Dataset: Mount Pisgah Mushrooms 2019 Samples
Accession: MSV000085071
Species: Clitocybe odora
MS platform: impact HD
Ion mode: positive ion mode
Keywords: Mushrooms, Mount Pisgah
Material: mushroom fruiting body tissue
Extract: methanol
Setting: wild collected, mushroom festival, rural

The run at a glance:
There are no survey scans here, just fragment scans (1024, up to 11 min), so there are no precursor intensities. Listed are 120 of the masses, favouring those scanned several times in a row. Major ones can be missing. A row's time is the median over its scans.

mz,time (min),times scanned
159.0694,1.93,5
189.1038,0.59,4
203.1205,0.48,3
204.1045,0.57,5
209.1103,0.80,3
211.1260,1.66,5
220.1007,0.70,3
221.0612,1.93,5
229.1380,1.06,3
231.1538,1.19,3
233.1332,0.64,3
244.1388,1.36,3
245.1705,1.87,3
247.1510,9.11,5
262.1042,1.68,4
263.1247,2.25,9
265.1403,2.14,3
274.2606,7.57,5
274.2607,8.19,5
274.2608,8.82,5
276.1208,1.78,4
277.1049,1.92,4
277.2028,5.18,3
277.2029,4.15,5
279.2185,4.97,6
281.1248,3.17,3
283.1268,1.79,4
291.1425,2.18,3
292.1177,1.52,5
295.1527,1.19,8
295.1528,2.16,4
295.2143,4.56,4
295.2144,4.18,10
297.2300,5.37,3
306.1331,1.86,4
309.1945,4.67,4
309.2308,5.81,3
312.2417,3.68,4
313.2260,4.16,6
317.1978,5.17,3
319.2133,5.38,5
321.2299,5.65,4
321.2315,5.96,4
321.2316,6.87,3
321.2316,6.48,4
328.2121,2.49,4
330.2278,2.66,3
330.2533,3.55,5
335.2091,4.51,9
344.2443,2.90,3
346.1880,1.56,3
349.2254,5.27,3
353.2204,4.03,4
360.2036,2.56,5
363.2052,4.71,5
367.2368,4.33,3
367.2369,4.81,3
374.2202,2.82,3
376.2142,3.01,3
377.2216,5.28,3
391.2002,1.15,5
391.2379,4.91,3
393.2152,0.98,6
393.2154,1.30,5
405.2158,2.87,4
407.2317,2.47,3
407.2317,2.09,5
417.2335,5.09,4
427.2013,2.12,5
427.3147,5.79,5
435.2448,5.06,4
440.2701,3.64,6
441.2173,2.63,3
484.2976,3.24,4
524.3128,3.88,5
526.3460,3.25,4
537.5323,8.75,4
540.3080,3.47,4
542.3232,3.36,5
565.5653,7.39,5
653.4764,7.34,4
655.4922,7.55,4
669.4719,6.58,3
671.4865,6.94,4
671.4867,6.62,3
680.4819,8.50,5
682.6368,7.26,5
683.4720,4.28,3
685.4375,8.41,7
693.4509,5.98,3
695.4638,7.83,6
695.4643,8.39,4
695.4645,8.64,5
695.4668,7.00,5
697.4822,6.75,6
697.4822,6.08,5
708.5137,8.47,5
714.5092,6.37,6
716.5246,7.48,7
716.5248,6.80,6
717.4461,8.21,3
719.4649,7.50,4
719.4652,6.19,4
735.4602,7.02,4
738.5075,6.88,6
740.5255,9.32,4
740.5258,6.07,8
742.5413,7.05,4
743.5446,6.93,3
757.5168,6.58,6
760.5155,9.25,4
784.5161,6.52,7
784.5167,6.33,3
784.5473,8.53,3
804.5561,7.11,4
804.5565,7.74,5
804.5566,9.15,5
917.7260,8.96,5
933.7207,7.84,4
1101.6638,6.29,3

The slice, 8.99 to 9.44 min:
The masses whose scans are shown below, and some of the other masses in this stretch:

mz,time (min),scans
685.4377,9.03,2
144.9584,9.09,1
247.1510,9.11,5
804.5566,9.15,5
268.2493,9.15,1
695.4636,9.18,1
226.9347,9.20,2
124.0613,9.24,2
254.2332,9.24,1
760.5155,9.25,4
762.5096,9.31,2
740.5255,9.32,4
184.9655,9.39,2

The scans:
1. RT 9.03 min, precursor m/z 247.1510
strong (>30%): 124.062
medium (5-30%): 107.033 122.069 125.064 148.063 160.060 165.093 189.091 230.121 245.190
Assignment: Unknown.

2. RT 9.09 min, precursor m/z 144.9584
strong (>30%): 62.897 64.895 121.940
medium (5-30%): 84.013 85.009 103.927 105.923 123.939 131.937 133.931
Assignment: Likely inorganic or metal-containing ion.

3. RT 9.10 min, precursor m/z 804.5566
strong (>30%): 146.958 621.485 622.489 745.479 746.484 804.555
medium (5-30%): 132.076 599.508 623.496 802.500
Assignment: A weak lead: PC 36:4, C44H80NO8P, [M+Na]+. This scan alone may not settle the call.
Fragment ions: m/z 599.508 C42H65NO+•; m/z 745.479 C41H71NaO8P+ loss of C3H9N; m/z 746.484 C41H72NaO8P+•; m/z 804.555 C44H80NNaO8P+ (precursor)

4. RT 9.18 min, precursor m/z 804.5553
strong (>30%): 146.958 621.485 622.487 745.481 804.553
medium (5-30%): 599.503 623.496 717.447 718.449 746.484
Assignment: A weak lead: PC 36:4, C44H80NO8P, [M+Na]+.
Fragment ions: m/z 717.447 C39H67NaO8P+ loss of C5H13N; m/z 745.481 C41H71NaO8P+ loss of C3H9N; m/z 804.553 C44H80NNaO8P+ (precursor)

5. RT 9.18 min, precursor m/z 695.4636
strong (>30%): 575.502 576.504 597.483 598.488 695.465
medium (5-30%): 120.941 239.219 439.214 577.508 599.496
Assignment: Likely the lipid PA 34:2 (C37H69O8P, [M+Na]+).
Fragment ions: m/z 575.502 C35H68NaO4+; m/z 597.483 C37H66NaO4+ loss of H3PO4; m/z 695.465 C37H69NaO8P+ (precursor)

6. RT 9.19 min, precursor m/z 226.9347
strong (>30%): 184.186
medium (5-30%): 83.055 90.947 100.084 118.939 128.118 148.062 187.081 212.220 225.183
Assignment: Likely inorganic or metal-containing ion. This scan alone may not settle the call.

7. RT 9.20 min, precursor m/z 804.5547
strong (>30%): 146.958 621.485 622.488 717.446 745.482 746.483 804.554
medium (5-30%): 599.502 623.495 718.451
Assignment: Best ion formula, uncertain: C44H80NNaO8P+.
Fragment ions: m/z 717.446 C39H67NaO8P+ loss of C5H13N; m/z 745.482 C41H71NaO8P+ loss of C3H9N; m/z 804.554 C44H80NNaO8P+ (precursor)

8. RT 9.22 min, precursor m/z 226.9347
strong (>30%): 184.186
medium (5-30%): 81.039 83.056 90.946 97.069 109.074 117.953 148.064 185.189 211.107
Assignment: Likely inorganic or metal-containing ion. This scan alone may not settle the call.

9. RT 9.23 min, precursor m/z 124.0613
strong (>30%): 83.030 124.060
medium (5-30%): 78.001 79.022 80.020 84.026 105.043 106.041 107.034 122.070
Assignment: Best ion formula, uncertain: C3H10NO4+. This scan alone may not settle the call.

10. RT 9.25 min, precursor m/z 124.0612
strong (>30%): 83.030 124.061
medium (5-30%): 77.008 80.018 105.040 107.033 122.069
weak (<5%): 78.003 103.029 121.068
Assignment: Best ion formula, uncertain: C3H10NO4+. This scan alone may not settle the call.

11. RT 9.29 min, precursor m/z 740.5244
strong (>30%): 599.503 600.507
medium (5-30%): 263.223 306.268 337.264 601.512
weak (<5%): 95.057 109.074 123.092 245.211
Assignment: Fragments are those of a phosphatidylethanolamine. Mass fits PE 36:4, C41H74NO8P, as [M+H]+. Sum composition; the individual chains are not resolved.
Fragment ions: m/z 263.223 C14H31O4+; m/z 599.503 C39H67O4+

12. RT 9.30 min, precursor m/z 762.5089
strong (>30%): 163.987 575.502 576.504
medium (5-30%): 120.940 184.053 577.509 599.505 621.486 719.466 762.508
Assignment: Comes out with scan 11, and the two masses fit one molecule, C41H74NO8P, as [M+H]+ there and [M+Na]+ here. From this scan alone: Best ion formula, uncertain: C43H73NO8P+.
Fragment ions: m/z 575.502 C37H67O4+; m/z 599.505 C39H67O4+; m/z 719.466 C41H68O8P+ loss of C2H5N; m/z 762.508 C43H73NO8P+ (precursor)

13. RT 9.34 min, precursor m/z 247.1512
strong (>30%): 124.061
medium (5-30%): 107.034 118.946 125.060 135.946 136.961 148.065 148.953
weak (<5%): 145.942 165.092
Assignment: Unassigned.

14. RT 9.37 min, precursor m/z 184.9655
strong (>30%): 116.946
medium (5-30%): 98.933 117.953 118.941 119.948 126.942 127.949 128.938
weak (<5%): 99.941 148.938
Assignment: Likely inorganic or metal-containing ion.

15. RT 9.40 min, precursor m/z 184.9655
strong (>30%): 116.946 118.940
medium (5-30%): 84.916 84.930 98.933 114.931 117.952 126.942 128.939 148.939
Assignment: Likely inorganic or metal-containing ion.

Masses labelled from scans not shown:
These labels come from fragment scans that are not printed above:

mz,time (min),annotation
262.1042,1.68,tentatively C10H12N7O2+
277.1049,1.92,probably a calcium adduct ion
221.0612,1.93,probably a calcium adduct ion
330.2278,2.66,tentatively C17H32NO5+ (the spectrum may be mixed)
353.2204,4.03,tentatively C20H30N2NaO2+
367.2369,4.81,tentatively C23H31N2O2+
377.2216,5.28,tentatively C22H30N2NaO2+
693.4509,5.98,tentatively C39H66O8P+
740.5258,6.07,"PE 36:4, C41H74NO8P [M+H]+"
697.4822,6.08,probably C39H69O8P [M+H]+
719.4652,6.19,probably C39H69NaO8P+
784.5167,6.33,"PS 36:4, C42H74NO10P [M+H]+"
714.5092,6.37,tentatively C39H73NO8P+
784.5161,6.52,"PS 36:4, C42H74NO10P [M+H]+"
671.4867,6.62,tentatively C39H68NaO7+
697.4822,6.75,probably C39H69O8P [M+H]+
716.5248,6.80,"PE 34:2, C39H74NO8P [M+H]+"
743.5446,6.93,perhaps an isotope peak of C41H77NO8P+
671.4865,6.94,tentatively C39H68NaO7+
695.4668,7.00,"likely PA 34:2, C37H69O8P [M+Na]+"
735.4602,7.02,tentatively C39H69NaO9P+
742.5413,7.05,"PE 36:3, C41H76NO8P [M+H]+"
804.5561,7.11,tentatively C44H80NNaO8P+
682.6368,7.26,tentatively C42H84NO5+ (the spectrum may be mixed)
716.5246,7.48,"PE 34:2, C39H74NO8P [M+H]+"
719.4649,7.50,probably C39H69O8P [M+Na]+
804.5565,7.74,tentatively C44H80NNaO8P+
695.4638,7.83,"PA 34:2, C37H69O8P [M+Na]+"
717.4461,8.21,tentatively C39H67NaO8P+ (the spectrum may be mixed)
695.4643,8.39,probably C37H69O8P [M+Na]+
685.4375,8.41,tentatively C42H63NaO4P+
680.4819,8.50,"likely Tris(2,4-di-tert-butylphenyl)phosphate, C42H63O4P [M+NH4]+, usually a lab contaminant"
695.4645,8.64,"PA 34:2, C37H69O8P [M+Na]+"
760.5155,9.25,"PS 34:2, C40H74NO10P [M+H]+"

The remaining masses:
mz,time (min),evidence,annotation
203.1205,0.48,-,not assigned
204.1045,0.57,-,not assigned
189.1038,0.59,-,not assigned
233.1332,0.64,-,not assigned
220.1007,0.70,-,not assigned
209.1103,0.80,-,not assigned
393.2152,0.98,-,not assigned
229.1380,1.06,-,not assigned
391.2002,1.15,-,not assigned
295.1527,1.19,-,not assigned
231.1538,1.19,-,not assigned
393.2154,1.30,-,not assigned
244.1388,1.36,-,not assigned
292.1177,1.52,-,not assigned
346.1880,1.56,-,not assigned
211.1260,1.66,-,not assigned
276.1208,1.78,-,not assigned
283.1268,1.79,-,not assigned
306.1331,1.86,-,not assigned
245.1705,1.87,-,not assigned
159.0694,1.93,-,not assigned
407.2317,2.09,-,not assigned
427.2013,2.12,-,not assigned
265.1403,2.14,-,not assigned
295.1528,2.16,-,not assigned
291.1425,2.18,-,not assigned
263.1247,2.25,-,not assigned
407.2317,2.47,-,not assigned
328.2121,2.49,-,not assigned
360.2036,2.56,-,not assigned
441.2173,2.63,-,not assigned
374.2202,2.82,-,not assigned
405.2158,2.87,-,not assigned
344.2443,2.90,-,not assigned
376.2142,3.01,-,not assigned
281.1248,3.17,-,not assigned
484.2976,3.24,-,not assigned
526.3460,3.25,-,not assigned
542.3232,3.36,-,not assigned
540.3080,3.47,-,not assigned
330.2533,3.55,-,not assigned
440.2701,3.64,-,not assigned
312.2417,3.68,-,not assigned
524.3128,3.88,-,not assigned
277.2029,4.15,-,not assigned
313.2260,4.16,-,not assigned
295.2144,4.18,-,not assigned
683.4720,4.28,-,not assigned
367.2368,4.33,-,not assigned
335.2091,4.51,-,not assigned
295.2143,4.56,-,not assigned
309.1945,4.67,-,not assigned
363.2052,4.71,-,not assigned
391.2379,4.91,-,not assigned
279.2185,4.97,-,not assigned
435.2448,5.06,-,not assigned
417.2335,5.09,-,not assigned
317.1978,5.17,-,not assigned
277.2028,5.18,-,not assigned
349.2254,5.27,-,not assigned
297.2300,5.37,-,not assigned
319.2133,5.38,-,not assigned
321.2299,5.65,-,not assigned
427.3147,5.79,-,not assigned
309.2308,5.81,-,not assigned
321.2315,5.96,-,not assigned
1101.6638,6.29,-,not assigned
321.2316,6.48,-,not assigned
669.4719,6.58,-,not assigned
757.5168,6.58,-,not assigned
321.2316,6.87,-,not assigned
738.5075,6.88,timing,probably [M+Na]+ of the molecule that gives 716.5248 (PE 34:2)
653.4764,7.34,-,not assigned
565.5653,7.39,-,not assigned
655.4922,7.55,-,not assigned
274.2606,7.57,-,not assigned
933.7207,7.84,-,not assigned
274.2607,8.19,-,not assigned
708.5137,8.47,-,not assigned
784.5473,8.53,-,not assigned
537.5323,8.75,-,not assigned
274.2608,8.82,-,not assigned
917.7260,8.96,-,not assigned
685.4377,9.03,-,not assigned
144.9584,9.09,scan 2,probably an inorganic or metal-containing ion
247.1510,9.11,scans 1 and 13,not assigned
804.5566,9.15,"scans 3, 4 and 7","tentatively PC 36:4, C44H80NO8P [M+Na]+"
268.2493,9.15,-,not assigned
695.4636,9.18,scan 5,"likely PA 34:2, C37H69O8P [M+Na]+"
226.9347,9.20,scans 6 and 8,probably an inorganic or metal-containing ion
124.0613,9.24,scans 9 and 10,tentatively C3H10NO4+
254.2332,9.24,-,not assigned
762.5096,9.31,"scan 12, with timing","tentatively C43H73NO8P+, though it may just be [M+Na]+ of the molecule that gives 740.5255 (PE 36:4)"
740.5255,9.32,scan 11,"PE 36:4, C41H74NO8P [M+H]+"
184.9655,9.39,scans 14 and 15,probably an inorganic or metal-containing ion

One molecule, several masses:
- At 6.80 min, 2 masses probably come from one molecule, PE 34:2 (C39H74NO8P): 716.5248 [M+H]+ and 738.5075 [M+Na]+.